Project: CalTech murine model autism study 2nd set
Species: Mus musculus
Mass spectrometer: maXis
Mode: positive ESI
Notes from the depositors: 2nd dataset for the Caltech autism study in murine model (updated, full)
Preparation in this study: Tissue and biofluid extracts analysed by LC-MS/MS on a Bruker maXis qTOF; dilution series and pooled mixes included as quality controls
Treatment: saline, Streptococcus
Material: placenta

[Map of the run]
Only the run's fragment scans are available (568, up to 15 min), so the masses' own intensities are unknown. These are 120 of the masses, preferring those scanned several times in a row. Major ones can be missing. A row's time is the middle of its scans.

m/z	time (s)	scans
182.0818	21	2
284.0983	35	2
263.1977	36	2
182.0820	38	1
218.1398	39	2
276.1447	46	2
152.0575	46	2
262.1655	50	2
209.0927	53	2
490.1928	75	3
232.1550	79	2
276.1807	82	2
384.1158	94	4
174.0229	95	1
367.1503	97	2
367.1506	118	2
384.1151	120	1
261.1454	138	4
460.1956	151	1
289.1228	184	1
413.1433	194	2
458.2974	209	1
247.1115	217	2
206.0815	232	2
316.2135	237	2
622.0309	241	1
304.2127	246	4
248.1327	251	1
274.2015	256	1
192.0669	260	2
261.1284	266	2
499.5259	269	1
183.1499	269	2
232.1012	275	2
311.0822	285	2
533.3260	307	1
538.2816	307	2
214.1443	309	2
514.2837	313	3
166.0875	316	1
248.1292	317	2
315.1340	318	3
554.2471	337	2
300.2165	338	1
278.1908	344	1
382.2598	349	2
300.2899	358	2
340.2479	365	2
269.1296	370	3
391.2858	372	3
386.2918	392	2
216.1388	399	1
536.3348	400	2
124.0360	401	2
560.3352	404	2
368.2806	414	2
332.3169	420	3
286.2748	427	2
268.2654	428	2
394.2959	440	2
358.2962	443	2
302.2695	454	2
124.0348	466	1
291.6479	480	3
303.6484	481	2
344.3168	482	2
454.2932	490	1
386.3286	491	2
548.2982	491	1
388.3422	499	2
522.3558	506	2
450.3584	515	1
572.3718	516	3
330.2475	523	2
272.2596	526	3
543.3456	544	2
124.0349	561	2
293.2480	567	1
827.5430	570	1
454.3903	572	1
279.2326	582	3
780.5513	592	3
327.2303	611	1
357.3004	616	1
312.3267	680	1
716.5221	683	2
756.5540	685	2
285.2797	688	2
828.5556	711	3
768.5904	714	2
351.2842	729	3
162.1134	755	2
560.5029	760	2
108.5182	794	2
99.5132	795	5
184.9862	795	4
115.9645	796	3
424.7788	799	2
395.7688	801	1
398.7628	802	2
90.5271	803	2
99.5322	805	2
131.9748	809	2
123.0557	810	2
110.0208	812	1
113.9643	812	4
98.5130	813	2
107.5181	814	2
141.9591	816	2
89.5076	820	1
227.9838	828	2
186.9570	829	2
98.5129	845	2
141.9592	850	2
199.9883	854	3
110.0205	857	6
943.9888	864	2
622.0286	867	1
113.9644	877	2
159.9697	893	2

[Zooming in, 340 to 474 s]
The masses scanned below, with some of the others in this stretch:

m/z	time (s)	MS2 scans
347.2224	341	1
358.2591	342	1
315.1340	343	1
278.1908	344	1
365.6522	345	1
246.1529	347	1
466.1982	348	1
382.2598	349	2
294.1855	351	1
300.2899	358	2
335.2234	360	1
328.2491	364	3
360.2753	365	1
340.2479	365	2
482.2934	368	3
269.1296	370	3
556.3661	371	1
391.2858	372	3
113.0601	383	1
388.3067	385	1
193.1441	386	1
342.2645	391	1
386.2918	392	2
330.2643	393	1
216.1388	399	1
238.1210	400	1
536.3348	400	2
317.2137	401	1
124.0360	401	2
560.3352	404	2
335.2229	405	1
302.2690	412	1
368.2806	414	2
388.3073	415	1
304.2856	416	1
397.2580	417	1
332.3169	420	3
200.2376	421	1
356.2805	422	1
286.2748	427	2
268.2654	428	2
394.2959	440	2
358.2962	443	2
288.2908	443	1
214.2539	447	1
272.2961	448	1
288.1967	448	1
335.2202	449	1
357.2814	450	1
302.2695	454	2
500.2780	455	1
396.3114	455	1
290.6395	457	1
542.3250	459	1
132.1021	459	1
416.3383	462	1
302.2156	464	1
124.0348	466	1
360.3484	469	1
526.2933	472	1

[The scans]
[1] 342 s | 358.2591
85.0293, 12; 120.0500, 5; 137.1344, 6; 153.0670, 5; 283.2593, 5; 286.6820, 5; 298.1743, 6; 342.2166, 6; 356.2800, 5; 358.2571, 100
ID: [M+H]+ of CAR 12:1;O, C19H35NO5 (rule-based lipid annotation).
Peaks: m/z 358.2571 C19H36NO5+ precursor; m/z 85.0293 C4H5O2+

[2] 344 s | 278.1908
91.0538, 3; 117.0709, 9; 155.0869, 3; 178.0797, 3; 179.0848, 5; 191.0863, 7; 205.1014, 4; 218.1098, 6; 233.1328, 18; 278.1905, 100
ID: Composition C20H24N+; not identified further.
Peaks: m/z 278.1905 C20H24N+ precursor; m/z 233.1328 C18H17+ (C2H7N lost); m/z 218.1098 C17H14+•; m/z 205.1014 C16H13+ (C4H11N lost); m/z 191.0863 C15H11+ (C5H13N lost); m/z 155.0869 C12H11+; m/z 117.0709 C9H9+; m/z 91.0538 C7H7+

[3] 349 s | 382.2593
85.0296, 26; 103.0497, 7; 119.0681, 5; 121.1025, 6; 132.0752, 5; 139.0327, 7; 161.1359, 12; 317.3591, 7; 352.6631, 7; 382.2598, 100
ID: Ion formula probably C21H36NO5+.

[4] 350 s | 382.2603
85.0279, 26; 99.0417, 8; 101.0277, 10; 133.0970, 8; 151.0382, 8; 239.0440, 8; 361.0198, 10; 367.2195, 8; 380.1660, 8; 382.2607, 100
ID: Ion formula probably C21H36NO5+.

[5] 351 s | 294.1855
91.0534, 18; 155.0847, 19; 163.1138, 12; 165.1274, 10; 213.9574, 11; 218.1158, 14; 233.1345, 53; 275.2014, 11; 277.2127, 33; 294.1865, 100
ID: Ion formula probably C20H24NO+.

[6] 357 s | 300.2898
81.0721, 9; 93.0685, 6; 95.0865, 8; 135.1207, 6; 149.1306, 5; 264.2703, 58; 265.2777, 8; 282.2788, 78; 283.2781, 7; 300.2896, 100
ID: Composition C18H38NO2+; not identified further. A better scan would help confirm this.
Peaks: m/z 300.2896 C18H38NO2+ precursor; m/z 282.2788 C18H36NO+ (H2O lost); m/z 264.2703 C18H34N+ (2 H2O lost); m/z 95.0865 C7H11+

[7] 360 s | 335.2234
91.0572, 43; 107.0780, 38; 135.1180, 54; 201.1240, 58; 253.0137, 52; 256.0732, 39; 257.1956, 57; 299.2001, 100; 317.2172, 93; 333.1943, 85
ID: Ion formula probably C20H31O4+. Much of the strong signal is not assigned to this ion.

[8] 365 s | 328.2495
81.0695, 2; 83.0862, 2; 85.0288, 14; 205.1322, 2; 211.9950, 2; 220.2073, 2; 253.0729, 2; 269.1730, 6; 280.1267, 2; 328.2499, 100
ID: Ion formula probably C18H34NO4+. Likely class: Fatty Acyls.
Peaks: m/z 328.2499 C18H34NO4+ precursor; m/z 220.2073 C15H26N+; m/z 85.0288 C4H5O2+; m/z 83.0862 C6H11+; m/z 81.0695 C6H9+

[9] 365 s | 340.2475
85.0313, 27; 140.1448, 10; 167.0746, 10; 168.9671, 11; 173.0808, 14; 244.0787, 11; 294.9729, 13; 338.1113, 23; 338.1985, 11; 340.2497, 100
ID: Low-mass fragments fit 140.1448 C9H18N+. No formula scored well. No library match.

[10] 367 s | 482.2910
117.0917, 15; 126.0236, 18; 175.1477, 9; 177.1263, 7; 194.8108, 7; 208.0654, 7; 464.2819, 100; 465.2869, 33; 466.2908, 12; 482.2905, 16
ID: Mass differences fit H2O to 464.2819. No formula scored well. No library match.

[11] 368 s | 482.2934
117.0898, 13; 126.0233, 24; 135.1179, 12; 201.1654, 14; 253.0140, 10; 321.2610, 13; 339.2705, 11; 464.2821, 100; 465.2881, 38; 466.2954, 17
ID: Mass differences fit H2O to 464.2821. Low-mass fragments fit 135.1179 C10H15+. No formula scored well. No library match.

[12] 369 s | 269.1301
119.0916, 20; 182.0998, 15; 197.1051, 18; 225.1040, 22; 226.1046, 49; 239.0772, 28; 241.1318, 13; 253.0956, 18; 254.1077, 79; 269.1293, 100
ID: Ion formula probably C16H17N2O2+. Much of the strong signal is not assigned to this ion.

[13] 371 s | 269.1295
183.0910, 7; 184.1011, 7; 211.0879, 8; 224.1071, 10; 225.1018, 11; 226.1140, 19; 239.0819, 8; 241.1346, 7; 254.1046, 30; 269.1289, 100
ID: C16H17N2O2+; most likely C16H16N2O2 as [M+H]+. No structure assigned.

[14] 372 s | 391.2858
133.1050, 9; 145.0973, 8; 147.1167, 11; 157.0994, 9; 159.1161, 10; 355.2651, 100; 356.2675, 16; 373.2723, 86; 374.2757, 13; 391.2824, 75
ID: Mass differences fit 2 H2O to 355.2651. Low-mass fragments fit 147.1167 C11H15+, 145.0973 C6H13N2O2+. No formula scored well. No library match.

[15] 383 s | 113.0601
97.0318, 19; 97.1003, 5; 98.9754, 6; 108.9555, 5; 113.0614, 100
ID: C6H9O2+; most likely C6H8O2 as [M+H]+. No structure assigned.

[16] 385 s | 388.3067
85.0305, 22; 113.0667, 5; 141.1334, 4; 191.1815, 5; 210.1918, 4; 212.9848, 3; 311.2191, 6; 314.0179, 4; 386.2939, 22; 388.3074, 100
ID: Ion formula probably C21H42NO5+.

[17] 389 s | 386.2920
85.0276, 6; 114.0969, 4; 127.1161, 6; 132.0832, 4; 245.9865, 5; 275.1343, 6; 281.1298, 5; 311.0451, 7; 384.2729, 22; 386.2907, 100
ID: Ion formula probably C21H40NO5+. A better scan would help confirm this.

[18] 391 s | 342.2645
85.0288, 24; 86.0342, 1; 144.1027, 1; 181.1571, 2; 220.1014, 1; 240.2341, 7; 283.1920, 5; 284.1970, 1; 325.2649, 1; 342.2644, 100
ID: Level 3: CAR 12:1 | C19H35NO4 | [M+H]+.
Peaks: m/z 342.2644 C19H36NO4+ precursor; m/z 283.1920 C16H27O4+ (C3H9N lost); m/z 240.2341 C15H30NO+; m/z 85.0288 C4H5O2+

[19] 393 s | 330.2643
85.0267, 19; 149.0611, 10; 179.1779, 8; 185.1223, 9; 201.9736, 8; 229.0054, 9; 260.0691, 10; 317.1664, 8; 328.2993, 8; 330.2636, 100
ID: Ion formula probably C18H36NO4+. A better scan would help confirm this.

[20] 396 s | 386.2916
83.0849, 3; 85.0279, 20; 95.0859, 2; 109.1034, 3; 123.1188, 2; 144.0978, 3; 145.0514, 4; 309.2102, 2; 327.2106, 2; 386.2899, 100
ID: Ion formula probably C21H40NO5+. A better scan would help confirm this.
Peaks: m/z 386.2899 C21H40NO5+ precursor; m/z 95.0859 C7H11+; m/z 85.0279 C4H5O2+; m/z 83.0849 C6H11+

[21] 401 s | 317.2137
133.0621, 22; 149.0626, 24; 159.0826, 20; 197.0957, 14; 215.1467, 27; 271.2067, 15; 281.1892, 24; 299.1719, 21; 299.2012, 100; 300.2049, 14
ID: Ion formula probably C20H29O3+. Much of the strong signal is not assigned to this ion.

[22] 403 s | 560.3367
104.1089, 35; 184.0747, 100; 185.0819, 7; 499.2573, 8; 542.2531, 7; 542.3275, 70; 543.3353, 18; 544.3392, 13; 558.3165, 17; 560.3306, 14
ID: Likely the lipid LPC 20:4;O (C28H50NO8P, [M+H]+).
Peaks: m/z 560.3306 C28H51NO8P+ precursor; m/z 543.3353 C28H50NO7P+•; m/z 542.3275 C28H49NO7P+ (H2O lost); m/z 185.0819 C9H13O4+; m/z 184.0747 C5H15NO4P+

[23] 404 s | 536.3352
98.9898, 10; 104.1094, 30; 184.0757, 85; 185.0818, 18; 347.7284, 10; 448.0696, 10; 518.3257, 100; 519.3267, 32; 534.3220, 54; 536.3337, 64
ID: Ion formula probably C26H51NO8P+. Likely class: Glycerophospholipids.
Peaks: m/z 536.3337 C26H51NO8P+ precursor; m/z 518.3257 C26H49NO7P+ (H2O lost); m/z 184.0757 C12H10NO+

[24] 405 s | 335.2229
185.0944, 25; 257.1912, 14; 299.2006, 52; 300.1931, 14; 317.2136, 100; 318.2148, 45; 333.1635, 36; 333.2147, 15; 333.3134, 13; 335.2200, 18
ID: C20H31O4+; most likely C20H30O4 as [M+H]+. No structure assigned.
Peaks: m/z 335.2200 C20H31O4+ precursor; m/z 317.2136 C20H29O3+ (H2O lost); m/z 299.2006 C20H27O2+ (2 H2O lost); m/z 257.1912 C18H25O+ (C2H6O3 lost)

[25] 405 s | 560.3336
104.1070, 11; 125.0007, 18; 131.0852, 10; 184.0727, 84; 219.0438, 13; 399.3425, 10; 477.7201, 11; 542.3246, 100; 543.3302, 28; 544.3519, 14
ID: Likely the lipid LPC 20:4;O (C28H50NO8P, [M+H]+). A better scan would help confirm this.
Peaks: m/z 542.3246 C28H49NO7P+ (H2O lost); m/z 131.0852 C10H11+; m/z 125.0007 C2H6O4P+; m/z 104.1070 C5H14NO+

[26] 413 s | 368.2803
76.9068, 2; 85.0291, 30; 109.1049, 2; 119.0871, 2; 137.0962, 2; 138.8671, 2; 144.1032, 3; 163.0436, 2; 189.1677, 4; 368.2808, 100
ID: Composition C21H38NO4+; not identified further. Likely class: Fatty Acyls.
Peaks: m/z 368.2808 C21H38NO4+ precursor; m/z 144.1032 C7H14NO2+; m/z 137.0962 C9H13O+; m/z 85.0291 C4H5O2+

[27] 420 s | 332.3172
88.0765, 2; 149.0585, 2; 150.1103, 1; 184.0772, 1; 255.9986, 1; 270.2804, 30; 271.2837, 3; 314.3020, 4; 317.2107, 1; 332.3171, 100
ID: Ion formula probably C19H42NO3+. A better scan would help confirm this.
Peaks: m/z 332.3171 C19H42NO3+ precursor; m/z 270.2804 C17H36NO+ (C2H6O2 lost); m/z 88.0765 C4H10NO+

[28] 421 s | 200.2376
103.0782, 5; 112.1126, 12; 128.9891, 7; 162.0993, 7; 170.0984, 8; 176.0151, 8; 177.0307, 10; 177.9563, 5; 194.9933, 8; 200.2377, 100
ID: Ion formula probably C13H30N+.

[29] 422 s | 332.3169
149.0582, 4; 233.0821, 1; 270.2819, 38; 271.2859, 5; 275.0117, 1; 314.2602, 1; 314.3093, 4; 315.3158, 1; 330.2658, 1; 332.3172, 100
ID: Ion formula probably C19H42NO3+. A better scan would help confirm this.
Peaks: m/z 332.3172 C19H42NO3+ precursor; m/z 270.2819 C17H36NO+ (C2H6O2 lost)

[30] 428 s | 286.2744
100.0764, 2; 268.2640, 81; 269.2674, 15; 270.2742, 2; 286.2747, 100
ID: C17H36NO2+; most likely C17H35NO2 as [M+H]+. No structure assigned.
Peaks: m/z 286.2747 C17H36NO2+ precursor; m/z 268.2640 C17H34NO+ (H2O lost)

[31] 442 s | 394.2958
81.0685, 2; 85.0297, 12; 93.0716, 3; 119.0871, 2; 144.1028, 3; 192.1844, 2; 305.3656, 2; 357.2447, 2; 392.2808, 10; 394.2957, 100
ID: acylcarnitine; CAR 16:3; C23H39NO4; [M+H]+. The chain is known only by its carbons and double bonds.
Peaks: m/z 394.2957 C23H40NO4+ precursor; m/z 144.1028 C7H14NO2+; m/z 85.0297 C4H5O2+

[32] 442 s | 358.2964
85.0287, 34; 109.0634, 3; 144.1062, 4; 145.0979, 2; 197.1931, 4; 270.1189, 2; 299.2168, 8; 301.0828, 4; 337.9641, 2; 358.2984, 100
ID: Ion formula probably C20H40NO4+. Likely class: Fatty Acyls.
Peaks: m/z 358.2984 C20H40NO4+ precursor; m/z 85.0287 C4H5O2+

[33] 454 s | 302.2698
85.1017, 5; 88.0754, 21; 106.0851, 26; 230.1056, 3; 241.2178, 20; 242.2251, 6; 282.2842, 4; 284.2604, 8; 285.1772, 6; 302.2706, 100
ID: C17H36NO3+; most likely C17H35NO3 as [M+H]+. No structure assigned.
Peaks: m/z 302.2706 C17H36NO3+ precursor; m/z 284.2604 C17H34NO2+ (H2O lost); m/z 241.2178 C15H29O2+ (C2H7NO lost); m/z 88.0754 C4H10NO+; m/z 85.1017 C6H13+
Possible structures for C17H35NO3 [M+H]+ (probability): N,N-bis(2-hydroxyethyl)tridecanamide, CCCCCCCCCCCCC(=O)N(CCO)CCO, p=0.39; other, p=0.61

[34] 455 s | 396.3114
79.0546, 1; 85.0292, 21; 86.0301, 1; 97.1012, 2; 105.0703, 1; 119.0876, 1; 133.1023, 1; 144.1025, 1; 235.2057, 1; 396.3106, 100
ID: Composition C23H42NO4+; not identified further. Likely class: Fatty Acyls.
Peaks: m/z 396.3106 C23H42NO4+ precursor; m/z 144.1025 C7H14NO2+; m/z 133.1023 C10H13+; m/z 105.0703 C8H9+; m/z 97.1012 C7H13+; m/z 85.0292 C4H5O2+

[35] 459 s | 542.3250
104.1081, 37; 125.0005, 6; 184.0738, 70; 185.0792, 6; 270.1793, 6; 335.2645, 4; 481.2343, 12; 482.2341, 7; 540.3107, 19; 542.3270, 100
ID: A weak lead: LPC 20:5, C28H48NO7P, [M+H]+.
Peaks: m/z 542.3270 C28H49NO7P+ precursor; m/z 184.0738 C5H15NO4P+; m/z 125.0005 C2H6O4P+; m/z 104.1081 C5H14NO+

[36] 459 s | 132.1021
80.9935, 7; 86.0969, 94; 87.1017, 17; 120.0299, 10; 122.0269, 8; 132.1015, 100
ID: [M+H]+ of C6H13NO2; a weak lead is Leucine, CC(C)CC(N)C(=O)O or something close to it. A better scan would help confirm this.
Peaks: m/z 132.1015 C6H14NO2+ precursor; m/z 86.0969 C5H12N+ (CH2O2 lost)

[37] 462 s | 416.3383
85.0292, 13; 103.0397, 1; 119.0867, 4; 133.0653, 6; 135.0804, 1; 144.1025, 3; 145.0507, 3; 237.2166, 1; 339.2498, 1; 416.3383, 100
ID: Lipid: CAR 16:0;O (C23H45NO5, [M+H]+).
Peaks: m/z 416.3383 C23H46NO5+ precursor; m/z 145.0507 C6H9O4+; m/z 144.1025 C7H14NO2+; m/z 135.0804 C9H11O+; m/z 133.0653 C9H9O+; m/z 119.0867 C9H11+; m/z 103.0397 C4H7O3+; m/z 85.0292 C4H5O2+

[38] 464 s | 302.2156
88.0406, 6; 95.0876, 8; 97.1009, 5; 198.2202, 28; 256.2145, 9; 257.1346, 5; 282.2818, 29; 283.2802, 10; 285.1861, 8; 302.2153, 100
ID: Ion formula probably C16H32NO2S+. A better scan would help confirm this.

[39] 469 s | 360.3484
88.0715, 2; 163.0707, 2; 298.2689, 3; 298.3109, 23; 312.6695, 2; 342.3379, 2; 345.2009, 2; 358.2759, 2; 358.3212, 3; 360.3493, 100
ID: Composition C21H46NO3+; not identified further.
Peaks: m/z 360.3493 C21H46NO3+ precursor; m/z 342.3379 C21H44NO2+ (H2O lost); m/z 298.3109 C19H40NO+ (C2H6O2 lost)

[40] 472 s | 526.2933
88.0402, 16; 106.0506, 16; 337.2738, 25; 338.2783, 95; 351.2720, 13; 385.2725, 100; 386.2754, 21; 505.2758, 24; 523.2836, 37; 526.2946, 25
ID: Composition C27H45NO7P+; not identified further.

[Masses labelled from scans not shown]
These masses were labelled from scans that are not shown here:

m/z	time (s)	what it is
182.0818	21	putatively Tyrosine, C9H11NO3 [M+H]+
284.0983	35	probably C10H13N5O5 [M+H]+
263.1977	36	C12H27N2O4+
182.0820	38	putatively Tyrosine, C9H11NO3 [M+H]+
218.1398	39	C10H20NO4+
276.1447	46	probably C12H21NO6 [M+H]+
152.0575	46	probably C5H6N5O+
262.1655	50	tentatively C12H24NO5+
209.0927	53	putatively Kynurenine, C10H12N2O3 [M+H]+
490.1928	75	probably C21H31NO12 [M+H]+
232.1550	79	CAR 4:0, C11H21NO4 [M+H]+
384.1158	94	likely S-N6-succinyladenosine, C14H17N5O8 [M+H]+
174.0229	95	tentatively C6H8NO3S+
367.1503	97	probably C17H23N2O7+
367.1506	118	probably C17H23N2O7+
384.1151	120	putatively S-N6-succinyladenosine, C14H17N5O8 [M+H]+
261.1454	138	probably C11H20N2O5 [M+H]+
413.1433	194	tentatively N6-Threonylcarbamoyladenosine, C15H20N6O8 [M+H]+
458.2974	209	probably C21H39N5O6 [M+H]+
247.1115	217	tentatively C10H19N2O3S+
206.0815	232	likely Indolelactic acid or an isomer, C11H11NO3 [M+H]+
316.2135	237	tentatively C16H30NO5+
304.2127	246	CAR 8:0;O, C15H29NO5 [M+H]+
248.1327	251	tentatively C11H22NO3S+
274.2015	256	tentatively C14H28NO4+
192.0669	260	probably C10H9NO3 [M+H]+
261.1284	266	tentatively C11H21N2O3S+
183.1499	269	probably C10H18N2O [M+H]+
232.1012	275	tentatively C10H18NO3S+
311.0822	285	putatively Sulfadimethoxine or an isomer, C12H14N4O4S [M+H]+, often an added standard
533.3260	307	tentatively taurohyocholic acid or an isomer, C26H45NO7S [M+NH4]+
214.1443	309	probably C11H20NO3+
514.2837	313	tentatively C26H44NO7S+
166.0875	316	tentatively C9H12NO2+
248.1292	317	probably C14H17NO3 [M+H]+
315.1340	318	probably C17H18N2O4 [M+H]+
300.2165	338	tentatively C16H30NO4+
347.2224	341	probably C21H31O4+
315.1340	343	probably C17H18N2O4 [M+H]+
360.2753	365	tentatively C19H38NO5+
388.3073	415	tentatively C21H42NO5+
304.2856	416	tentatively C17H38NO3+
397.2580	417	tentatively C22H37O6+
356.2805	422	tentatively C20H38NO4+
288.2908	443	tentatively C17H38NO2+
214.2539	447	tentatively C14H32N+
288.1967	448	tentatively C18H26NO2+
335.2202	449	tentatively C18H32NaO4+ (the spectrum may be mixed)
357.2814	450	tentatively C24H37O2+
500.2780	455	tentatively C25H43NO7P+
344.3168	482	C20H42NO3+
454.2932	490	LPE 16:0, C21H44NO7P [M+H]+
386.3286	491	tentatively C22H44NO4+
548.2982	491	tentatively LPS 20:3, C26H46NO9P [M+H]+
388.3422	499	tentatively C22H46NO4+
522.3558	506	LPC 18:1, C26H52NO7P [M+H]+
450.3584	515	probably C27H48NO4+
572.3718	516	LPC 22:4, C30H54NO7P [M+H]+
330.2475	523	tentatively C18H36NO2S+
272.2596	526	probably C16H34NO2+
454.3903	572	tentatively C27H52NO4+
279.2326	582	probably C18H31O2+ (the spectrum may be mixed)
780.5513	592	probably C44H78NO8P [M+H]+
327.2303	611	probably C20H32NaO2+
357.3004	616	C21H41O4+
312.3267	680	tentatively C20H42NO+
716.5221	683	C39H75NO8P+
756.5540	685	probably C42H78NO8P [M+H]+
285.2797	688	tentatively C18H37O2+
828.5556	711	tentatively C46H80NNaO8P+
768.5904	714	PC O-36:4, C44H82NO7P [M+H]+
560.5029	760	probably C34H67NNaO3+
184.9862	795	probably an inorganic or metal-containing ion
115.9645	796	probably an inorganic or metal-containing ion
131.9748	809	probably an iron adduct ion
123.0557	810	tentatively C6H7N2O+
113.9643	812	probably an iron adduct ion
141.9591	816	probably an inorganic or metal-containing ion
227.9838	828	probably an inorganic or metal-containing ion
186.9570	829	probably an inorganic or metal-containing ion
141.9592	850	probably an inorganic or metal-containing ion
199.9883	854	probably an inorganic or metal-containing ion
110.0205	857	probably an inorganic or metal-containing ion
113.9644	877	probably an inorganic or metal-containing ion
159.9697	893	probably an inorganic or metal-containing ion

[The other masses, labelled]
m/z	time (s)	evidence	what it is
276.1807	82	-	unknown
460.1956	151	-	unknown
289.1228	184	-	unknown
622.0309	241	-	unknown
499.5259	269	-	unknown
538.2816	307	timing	probably [M+Na]+ of the molecule that gives 533.3260 (tentatively taurohyocholic acid or an isomer)
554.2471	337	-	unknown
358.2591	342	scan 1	CAR 12:1;O, C19H35NO5 [M+H]+
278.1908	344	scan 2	C20H24N+
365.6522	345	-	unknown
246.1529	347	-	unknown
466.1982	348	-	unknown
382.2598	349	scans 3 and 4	tentatively C21H36NO5+
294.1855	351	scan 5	tentatively C20H24NO+
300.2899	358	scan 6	probably C18H38NO2+
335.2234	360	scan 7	tentatively C20H31O4+ (the spectrum may be mixed)
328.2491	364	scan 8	tentatively C18H34NO4+
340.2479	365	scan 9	unknown
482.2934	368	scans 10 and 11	unknown
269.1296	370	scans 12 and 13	probably C16H16N2O2 [M+H]+
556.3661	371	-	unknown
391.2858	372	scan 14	unknown
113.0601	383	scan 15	probably C6H8O2 [M+H]+
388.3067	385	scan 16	tentatively C21H42NO5+
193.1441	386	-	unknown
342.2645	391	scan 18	CAR 12:1, C19H35NO4 [M+H]+
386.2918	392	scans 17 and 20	tentatively C21H40NO5+
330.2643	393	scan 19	tentatively C18H36NO4+
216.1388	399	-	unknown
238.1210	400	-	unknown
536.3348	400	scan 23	tentatively C26H51NO8P+
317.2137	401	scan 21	tentatively C20H29O3+ (the spectrum may be mixed)
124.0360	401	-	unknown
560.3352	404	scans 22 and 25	likely LPC 20:4;O, C28H50NO8P [M+H]+
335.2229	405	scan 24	probably C20H30O4 [M+H]+
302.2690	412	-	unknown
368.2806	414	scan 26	C21H38NO4+
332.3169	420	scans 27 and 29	tentatively C19H42NO3+
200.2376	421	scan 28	tentatively C13H30N+
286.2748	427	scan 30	probably C17H35NO2 [M+H]+
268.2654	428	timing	probably [M+H-H2O]+ of the molecule that gives 286.2748 (C17H35NO2)
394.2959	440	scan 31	CAR 16:3, C23H39NO4 [M+H]+
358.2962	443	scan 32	tentatively C20H40NO4+
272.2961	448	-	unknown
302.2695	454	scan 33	probably C17H35NO3 [M+H]+
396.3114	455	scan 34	C23H42NO4+
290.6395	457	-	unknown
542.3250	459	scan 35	tentatively LPC 20:5, C28H48NO7P [M+H]+
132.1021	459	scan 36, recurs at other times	tentatively Leucine or an isomer, C6H13NO2 [M+H]+ (perhaps background, or a peak's tail)
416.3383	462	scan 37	CAR 16:0;O, C23H45NO5 [M+H]+
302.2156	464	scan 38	tentatively C16H32NO2S+
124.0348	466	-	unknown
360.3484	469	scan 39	C21H46NO3+
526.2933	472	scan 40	probably C27H45NO7P+
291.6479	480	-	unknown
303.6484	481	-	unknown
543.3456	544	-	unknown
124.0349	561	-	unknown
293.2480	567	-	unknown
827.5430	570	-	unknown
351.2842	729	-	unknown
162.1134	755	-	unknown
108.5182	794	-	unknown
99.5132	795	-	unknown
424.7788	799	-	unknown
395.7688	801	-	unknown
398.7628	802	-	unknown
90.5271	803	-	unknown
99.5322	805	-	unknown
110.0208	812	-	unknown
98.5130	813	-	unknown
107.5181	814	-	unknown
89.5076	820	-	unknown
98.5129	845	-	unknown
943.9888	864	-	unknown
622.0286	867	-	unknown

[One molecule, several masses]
- At 307 s, 2 masses probably come from one molecule, tentatively taurohyocholic acid or an isomer (C26H45NO7S): 533.3260 [M+NH4]+ and 538.2816 [M+Na]+.
- At 427 s, 2 masses probably come from one molecule, C17H35NO2: 286.2748 [M+H]+ and 268.2654 [M+H-H2O]+.